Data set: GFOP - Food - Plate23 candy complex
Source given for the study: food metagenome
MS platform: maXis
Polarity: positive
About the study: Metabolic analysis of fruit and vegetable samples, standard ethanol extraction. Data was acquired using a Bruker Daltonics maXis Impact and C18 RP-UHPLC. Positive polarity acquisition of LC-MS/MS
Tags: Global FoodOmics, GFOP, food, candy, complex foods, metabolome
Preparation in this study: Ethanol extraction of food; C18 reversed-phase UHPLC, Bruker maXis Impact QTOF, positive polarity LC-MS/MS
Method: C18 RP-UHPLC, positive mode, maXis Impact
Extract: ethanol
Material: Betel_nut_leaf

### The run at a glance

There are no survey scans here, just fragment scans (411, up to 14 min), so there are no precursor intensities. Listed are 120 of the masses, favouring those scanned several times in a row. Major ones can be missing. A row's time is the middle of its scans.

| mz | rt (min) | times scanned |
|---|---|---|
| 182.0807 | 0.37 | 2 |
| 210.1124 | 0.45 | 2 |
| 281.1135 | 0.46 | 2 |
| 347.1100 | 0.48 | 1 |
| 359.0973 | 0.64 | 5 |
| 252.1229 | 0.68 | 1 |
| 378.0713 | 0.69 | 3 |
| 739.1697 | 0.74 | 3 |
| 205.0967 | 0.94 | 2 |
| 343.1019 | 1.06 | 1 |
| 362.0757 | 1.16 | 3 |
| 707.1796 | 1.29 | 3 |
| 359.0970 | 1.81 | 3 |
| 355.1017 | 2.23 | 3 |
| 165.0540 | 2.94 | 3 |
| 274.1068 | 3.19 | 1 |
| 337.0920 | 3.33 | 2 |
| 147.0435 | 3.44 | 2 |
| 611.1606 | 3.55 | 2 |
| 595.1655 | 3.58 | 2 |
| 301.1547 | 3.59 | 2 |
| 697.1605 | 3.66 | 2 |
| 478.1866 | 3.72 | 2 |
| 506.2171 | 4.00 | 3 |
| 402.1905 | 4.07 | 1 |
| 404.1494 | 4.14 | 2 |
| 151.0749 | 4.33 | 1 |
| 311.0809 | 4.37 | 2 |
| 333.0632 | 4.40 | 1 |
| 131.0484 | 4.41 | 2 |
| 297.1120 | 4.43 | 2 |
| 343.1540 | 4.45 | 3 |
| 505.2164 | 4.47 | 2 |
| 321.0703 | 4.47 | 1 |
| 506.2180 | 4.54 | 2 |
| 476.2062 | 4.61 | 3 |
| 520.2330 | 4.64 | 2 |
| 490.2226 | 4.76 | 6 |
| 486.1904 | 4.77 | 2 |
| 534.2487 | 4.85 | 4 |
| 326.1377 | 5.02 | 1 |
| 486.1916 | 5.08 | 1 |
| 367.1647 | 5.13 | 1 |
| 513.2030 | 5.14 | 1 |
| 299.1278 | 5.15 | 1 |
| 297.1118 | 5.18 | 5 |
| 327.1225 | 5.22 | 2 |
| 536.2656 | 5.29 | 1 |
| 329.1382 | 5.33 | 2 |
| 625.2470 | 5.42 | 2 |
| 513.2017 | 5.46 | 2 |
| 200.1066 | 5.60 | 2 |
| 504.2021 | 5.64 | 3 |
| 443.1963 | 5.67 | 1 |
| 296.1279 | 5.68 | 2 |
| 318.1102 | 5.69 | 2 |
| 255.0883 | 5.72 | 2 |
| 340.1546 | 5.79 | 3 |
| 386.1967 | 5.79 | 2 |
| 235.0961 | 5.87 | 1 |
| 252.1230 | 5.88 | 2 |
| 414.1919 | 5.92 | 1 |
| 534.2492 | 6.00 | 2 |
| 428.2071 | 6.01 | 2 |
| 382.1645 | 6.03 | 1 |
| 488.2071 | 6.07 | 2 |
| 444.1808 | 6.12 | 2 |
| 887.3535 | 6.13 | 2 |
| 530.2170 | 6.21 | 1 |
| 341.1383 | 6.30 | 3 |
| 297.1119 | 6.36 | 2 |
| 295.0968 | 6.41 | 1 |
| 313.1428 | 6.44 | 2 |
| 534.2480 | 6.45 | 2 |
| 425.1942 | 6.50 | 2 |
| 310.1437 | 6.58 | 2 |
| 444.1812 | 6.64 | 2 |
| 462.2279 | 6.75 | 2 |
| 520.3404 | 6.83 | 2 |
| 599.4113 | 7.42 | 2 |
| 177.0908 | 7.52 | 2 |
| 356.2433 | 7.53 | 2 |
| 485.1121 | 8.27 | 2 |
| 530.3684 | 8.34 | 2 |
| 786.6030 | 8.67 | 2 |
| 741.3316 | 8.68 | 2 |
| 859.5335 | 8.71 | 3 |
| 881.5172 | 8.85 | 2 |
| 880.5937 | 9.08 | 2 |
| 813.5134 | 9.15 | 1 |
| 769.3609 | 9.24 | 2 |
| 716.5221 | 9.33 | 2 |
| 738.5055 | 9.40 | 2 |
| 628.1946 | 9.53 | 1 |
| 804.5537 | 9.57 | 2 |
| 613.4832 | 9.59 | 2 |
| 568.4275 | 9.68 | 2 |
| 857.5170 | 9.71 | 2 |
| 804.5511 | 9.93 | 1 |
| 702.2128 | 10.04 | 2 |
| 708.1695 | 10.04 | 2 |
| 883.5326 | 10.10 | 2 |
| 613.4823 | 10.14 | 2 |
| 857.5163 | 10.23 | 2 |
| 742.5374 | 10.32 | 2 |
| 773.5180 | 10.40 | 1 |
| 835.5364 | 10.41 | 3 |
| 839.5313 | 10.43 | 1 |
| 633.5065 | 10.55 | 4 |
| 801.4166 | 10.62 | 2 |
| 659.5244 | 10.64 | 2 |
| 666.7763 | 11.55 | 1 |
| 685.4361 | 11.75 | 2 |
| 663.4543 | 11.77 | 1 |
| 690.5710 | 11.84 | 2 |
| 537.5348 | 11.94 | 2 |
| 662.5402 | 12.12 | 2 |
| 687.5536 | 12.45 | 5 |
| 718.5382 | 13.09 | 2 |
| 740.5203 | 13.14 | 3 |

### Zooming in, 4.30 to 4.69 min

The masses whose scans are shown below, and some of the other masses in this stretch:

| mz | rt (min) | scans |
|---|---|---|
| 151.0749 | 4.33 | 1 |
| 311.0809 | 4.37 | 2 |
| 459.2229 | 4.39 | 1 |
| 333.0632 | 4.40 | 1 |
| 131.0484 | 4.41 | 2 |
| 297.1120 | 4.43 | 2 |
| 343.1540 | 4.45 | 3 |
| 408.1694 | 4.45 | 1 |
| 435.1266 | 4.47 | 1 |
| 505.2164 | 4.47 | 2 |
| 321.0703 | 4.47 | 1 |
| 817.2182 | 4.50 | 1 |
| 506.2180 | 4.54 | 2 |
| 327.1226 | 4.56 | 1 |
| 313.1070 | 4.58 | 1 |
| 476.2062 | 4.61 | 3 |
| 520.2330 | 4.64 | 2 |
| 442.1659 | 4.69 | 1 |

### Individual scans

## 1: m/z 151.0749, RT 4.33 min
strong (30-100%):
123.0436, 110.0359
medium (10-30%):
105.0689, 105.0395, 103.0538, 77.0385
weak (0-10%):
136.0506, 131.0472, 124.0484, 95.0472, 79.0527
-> Peaks explained: 123.0436 C7H7O2+, 105.0689 C8H9+, 103.0538 C8H7+. Ion formula C9H11O2+; adduct and structure open.

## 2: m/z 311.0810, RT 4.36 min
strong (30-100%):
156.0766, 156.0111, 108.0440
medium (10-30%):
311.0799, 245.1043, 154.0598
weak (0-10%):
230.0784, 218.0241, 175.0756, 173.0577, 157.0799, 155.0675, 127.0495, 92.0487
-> Peaks explained: 156.0766 C6H10N3O2+, 156.0111 C6H6NO2S+. Likely Sulfadimethoxine, COc1cc(NS(=O)(=O)c2ccc(N)cc2)nc(OC)n1 (C12H14N4O4S, [M+H]+). Likely class: Benzene and substituted derivatives.
Ranked candidates for C12H14N4O4S [M+H]+:
  Sulfadimethoxine, COc1cc(NS(=O)(=O)c2ccc(N)cc2)nc(OC)n1 79%
  sulphamoprine, COc1cc(OC)nc(NS(=O)(=O)c2ccc(N)cc2)n1 9%
  Sulfadoxine, COc1ncnc(NS(=O)(=O)c2ccc(N)cc2)c1OC 5%
  none of these 7%

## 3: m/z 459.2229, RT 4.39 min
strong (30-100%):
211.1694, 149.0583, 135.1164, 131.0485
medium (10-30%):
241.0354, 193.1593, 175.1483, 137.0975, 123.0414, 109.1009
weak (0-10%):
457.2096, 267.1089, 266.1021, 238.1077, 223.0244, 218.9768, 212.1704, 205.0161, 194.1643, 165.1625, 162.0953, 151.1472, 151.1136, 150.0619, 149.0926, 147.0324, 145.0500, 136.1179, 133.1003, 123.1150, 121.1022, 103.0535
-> Precursor loses C12H20O10 to 135.1164. Fragments with one fitting formula: 151.1472 C11H19+, 135.1164 C10H15+, 109.1009 C8H13+.

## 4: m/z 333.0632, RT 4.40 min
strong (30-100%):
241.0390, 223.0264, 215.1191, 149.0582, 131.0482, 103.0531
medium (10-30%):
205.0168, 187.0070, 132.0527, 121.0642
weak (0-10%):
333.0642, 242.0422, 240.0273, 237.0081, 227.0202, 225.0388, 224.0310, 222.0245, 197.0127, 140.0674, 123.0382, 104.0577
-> Appears at about the same time as scan 2, and together they fit one molecule, C12H14N4O4S, as [M+H]+ there and [M+Na]+ here. Likely Sulfadimethoxine, COc1cc(NS(=O)(=O)c2ccc(N)cc2)nc(OC)n1 (C12H14N4O4S, [M+Na]+). This ion alone may not settle the call.

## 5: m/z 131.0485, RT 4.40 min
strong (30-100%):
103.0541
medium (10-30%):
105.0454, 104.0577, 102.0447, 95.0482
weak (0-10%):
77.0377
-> Ion formula C9H7O+; adduct and structure open.

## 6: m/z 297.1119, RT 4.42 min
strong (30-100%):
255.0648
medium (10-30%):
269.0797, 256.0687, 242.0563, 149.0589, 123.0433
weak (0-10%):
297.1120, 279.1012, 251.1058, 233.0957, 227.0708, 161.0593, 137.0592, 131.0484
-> Ion formula C18H17O4+; adduct and structure open.

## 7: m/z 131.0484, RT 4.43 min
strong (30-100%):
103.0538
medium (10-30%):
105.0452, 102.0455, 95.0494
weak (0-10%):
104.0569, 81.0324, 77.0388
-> Fragment formulas: 103.0538 C8H7+, 81.0324 C5H5O+, 77.0388 C6H5+. Ion formula C9H7O+; adduct and structure open.

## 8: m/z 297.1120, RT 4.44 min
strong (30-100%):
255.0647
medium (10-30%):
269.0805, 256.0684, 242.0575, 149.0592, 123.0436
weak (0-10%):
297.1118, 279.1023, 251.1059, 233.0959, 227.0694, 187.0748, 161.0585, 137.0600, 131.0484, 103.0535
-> Peaks explained: 255.0647 C15H11O4+, 123.0436 C7H7O2+. Ion formula C18H17O4+; adduct and structure open.

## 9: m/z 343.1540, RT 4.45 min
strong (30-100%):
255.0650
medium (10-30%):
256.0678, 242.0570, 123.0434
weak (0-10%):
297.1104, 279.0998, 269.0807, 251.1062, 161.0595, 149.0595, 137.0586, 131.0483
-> Assigned product ions: 255.0650 C15H11O4+, 161.0595 C10H9O2+, 149.0595 C9H9O2+, 123.0434 C7H7O2+. Ion formula probably C20H23O5+.

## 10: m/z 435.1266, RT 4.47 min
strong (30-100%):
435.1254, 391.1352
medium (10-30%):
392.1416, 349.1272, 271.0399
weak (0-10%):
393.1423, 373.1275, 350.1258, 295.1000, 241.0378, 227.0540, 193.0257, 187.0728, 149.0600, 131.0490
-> Assigned ions: 391.1352 C18H24NaO8+, 349.1272 C18H21O7+, 227.0540 C10H11O6+, 193.0257 C11H6NaO2+, 187.0728 C10H12NaO2+, 149.0600 C9H9O2+. Likely formula C19H24O10 ([M+Na]+, ion C19H24NaO10+).
Ranked candidates for C19H24O10 [M+Na]+:
  C=CCc1ccc(OC2OC(COC(=O)CC(=O)O)C(O)C(O)C2O)c(OC)c1 45%
  none of these 55%

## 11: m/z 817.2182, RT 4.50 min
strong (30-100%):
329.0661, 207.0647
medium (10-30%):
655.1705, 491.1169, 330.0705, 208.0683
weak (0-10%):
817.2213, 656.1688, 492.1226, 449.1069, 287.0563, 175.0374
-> Fragment formulas: 491.1169 C23H23O12+, 449.1069 C21H21O11+, 329.0661 C17H13O7+, 207.0647 C11H11O4+. Tentatively 7-O-(6-sinapoylglucosyl)isoorientin, COc1cc(C=CC(=O)OCC2OC(Oc3cc4oc(-c5ccc(O)c(O)c5)cc(=O)c4c(O)c3C3OC(CO)C(O)C(O)C3O)C(O)C(O)C2O)cc(OC)c1O or a related isomer (C38H40O20, [M+H]+).
Ranked candidates for C38H40O20 [M+H]+:
  7-O-(6-sinapoylglucosyl)isoorientin, COc1cc(C=CC(=O)OCC2OC(Oc3cc4oc(-c5ccc(O)c(O)c5)cc(=O)c4c(O)c3C3OC(CO)C(O)C(O)C3O)C(O)C(O)C2O)cc(OC)c1O 7%
  COc1cc(C=CC(=O)OCC2OC(OC3C(c4c(O)cc5oc(-c6ccc(O)c(O)c6)cc(=O)c5c4O)OC(CO)C(O)C3O)C(O)C(O)C2O)cc(OC)c1O (in silico) 5%
  none of these 88%

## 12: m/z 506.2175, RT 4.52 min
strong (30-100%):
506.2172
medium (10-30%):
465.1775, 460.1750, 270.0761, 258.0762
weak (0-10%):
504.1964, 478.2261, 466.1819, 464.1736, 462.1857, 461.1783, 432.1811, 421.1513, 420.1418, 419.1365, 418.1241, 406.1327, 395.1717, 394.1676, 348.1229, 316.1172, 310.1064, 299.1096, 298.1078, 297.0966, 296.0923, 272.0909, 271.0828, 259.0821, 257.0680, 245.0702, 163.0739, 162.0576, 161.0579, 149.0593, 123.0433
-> Precursor loses C2H6O to 460.1750. Peaks explained: 460.1750 C27H26NO6+, 316.1172 C17H18NO5+, 296.0923 C17H14NO4+, 270.0761 C15H12NO4+, 258.0762 C14H12NO4+, 163.0739 C10H11O2+. Likely formula C29H31NO7 ([M+H]+, ion C29H32NO7+).

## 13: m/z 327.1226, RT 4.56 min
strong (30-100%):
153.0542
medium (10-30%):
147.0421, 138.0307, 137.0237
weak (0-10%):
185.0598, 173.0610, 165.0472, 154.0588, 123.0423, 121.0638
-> Ion formula probably C19H19O5+.

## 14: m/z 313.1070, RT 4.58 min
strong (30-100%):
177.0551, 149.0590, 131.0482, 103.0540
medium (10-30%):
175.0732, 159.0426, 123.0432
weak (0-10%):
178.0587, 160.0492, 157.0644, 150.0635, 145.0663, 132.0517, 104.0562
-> Assigned ions: 149.0590 C9H9O2+, 131.0482 C9H7O+. Likely formula C18H16O5 ([M+H]+, ion C18H17O5+).

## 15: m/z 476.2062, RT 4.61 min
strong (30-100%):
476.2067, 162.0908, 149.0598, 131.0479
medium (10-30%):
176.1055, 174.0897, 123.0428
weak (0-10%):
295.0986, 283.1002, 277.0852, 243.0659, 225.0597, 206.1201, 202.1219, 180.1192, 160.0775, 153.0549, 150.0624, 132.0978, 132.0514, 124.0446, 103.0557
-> Fragments: 162.0908 C10H12NO+, 149.0598 C9H9O2+. Ion formula probably C28H30NO6+.

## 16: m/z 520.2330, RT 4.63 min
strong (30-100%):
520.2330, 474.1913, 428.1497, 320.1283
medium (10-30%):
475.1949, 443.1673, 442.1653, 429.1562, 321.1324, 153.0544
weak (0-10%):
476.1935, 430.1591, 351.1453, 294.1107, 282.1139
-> Peaks explained: 474.1913 C28H28NO6+, 320.1283 C20H18NO3+. Likely formula C30H33NO7 ([M+H]+, ion C30H34NO7+).
Ranked candidates for C30H33NO7 [M+H]+:
  CCOC1c2c(cc3c4c2CCc2c(OC)cc(O)c(c2-4)CN3C)OCC1c1cc(OC)c(O)c(OC)c1 (in silico) 11%
  CCOCC1c2c(cc3c4c2CCc2c(OC)cc(O)c(c2-4)CN3)OCC1c1cc(OC)c(O)c(OC)c1 (in silico) 4%
  none of these 85%

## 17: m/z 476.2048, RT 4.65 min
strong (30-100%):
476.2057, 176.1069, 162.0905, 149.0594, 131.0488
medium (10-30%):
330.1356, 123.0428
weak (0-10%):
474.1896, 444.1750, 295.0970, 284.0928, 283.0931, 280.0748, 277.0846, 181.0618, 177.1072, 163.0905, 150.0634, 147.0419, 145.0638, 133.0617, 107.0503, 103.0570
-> Fragments: 295.0970 C18H15O4+, 176.1069 C11H14NO+, 162.0905 C10H12NO+, 149.0594 C9H9O2+, 131.0488 C9H7O+, 123.0428 C7H7O2+. Ion formula probably C28H30NO6+.

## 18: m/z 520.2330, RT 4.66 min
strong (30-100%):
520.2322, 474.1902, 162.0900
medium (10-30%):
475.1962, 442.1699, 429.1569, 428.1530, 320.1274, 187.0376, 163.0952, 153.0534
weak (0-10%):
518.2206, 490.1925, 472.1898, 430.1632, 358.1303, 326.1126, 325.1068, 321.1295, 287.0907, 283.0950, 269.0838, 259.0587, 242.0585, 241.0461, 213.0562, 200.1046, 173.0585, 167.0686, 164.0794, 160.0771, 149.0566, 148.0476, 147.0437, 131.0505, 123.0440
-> Precursor loses C2H6O to 474.1902. Assigned ions: 474.1902 C28H28NO6+, 162.0900 C10H12NO+. Ion formula probably C30H34NO7+.
Ranked candidates for C30H33NO7 [M+H]+:
  CCOC(=O)C1=C(C)NC2=C(C(=O)C(C(=O)OCC)C(c3ccccc3OC)C2)C1c1ccccc1OC 34%
  CCOC(=O)C1=C(C)NC2=C(C(=O)C(C(=O)OCC)C(c3ccccc3OC)C2)C1c1cccc(OC)c1 3%
  none of these 63%

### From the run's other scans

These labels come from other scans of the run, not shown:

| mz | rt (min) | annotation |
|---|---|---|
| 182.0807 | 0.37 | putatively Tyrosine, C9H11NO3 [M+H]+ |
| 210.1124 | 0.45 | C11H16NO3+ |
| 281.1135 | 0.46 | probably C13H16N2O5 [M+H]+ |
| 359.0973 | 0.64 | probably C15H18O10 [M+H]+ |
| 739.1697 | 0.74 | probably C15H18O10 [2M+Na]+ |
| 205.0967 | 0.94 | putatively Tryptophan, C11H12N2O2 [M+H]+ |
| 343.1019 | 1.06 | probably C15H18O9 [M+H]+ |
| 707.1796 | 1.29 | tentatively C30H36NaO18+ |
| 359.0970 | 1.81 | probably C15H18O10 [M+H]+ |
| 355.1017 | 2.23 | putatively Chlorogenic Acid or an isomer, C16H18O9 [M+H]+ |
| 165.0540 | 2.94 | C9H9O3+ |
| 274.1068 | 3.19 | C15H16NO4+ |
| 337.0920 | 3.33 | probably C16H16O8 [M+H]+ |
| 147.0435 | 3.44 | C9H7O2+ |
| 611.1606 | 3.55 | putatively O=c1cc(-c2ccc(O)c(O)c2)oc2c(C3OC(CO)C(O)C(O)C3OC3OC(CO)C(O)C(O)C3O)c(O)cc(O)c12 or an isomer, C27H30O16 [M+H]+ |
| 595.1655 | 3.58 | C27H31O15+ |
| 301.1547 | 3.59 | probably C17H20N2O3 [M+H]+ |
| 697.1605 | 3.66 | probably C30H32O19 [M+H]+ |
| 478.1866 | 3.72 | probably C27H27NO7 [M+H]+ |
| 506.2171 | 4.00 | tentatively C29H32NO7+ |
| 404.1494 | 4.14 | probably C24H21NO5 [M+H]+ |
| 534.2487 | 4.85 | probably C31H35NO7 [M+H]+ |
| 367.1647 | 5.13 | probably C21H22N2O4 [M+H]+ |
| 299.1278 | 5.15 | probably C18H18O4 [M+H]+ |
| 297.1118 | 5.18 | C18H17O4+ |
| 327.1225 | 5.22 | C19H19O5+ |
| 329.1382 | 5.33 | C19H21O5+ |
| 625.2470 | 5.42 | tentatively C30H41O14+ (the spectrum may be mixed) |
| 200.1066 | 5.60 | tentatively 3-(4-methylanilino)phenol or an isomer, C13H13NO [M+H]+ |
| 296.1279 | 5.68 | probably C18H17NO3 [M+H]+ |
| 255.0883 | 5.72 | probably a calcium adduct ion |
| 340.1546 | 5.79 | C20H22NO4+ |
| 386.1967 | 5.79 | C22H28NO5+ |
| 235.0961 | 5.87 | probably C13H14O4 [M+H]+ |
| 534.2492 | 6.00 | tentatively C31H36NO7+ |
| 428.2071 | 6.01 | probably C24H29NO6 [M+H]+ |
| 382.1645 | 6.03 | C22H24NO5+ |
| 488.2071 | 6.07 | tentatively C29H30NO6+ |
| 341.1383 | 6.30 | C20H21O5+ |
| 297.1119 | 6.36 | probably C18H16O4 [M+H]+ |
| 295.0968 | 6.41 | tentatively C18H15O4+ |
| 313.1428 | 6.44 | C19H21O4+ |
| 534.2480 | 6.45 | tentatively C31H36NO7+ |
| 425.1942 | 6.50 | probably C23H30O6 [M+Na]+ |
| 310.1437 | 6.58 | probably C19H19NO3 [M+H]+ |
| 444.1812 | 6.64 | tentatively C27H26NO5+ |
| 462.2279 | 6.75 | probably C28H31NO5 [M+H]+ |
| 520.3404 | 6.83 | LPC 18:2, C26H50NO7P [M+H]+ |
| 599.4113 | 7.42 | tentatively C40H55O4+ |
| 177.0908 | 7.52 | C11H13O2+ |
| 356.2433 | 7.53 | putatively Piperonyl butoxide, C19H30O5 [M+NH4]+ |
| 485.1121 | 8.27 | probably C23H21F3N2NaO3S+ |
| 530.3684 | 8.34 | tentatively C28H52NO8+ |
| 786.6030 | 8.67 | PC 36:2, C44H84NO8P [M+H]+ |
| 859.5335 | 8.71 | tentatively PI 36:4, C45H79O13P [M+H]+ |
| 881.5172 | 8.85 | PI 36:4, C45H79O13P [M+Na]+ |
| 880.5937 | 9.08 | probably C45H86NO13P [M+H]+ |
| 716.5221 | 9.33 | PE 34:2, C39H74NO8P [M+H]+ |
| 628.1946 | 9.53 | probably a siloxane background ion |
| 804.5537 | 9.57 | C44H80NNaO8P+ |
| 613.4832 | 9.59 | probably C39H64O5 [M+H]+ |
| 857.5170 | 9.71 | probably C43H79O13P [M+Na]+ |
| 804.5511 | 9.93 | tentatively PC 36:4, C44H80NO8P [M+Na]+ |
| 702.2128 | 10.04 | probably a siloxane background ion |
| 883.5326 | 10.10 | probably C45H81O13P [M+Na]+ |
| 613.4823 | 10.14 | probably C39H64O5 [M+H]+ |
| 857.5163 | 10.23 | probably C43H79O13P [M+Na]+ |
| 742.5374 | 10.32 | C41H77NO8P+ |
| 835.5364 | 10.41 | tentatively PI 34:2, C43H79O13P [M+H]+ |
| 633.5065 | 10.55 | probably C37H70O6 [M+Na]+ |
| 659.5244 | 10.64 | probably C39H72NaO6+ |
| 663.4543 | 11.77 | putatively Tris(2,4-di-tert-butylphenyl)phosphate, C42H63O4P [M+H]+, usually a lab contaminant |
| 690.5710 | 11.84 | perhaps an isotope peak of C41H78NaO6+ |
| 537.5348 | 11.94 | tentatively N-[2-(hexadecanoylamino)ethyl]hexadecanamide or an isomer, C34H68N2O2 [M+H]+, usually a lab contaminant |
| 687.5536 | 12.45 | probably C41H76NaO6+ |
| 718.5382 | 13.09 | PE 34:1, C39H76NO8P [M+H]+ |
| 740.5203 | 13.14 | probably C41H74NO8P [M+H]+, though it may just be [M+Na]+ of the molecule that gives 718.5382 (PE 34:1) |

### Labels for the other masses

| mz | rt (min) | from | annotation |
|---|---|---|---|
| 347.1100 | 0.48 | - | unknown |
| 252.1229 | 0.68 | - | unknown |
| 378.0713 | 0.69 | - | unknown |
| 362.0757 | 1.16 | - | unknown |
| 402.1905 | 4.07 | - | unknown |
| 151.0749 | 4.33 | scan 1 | C9H11O2+ |
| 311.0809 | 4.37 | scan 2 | likely Sulfadimethoxine, C12H14N4O4S [M+H]+, often an added standard |
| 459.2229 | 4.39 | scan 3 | unknown |
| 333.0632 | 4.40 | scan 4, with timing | probably [M+Na]+ of the molecule that gives 311.0809 (likely Sulfadimethoxine), often an added standard |
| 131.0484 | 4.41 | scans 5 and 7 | C9H7O+ |
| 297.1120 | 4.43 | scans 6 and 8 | C18H17O4+ |
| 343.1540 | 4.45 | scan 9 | tentatively C20H23O5+ |
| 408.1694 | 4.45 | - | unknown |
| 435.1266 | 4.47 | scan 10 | probably C19H24O10 [M+Na]+ |
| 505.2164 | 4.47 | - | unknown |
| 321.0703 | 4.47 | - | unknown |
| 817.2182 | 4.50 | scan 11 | tentatively 7-O-(6-sinapoylglucosyl)isoorientin or an isomer, C38H40O20 [M+H]+ |
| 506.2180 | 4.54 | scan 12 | probably C29H31NO7 [M+H]+ |
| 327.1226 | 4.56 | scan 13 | tentatively C19H19O5+ |
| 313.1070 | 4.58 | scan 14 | probably C18H16O5 [M+H]+ |
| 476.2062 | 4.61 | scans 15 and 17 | tentatively C28H30NO6+ |
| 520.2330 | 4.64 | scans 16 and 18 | probably C30H33NO7 [M+H]+ |
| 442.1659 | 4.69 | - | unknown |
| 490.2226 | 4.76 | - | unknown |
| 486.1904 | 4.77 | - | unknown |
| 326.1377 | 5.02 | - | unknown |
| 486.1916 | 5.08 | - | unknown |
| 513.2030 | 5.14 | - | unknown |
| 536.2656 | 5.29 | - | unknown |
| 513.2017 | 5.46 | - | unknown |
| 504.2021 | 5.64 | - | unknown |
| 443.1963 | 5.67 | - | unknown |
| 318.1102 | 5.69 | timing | probably [M+Na]+ of the molecule that gives 296.1279 (C18H17NO3) |
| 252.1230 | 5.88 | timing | probably [M+NH4]+ of the molecule that gives 235.0961 (C13H14O4) |
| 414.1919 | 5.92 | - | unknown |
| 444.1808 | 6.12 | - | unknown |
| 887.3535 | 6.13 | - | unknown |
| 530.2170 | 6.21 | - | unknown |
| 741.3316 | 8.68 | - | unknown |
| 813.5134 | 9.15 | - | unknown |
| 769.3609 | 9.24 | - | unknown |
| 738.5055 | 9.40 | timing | probably [M+Na]+ of the molecule that gives 716.5221 (PE 34:2) |
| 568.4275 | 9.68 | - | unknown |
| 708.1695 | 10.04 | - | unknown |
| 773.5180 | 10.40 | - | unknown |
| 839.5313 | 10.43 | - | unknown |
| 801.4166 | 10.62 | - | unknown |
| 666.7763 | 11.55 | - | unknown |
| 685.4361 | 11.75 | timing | probably [M+Na]+ of the molecule that gives 663.4543 (putatively Tris(2,4-di-tert-butylphenyl)phosphate), usually a lab contaminant |
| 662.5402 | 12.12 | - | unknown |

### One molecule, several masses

- At 4.37 min, 2 masses probably come from one molecule, likely Sulfadimethoxine (C12H14N4O4S), often an added standard: 311.0809 [M+H]+ and 333.0632 [M+Na]+.
- At 5.68 min, 2 masses probably come from one molecule, C18H17NO3: 296.1279 [M+H]+ and 318.1102 [M+Na]+.
- At 5.87 min, 2 masses probably come from one molecule, C13H14O4: 235.0961 [M+H]+ and 252.1230 [M+NH4]+.
- At 9.33 min, 2 masses probably come from one molecule, PE 34:2 (C39H74NO8P): 716.5221 [M+H]+ and 738.5055 [M+Na]+.
- At 11.77 min, 2 masses probably come from one molecule, putatively Tris(2,4-di-tert-butylphenyl)phosphate (C42H63O4P), usually a lab contaminant: 663.4543 [M+H]+ and 685.4361 [M+Na]+.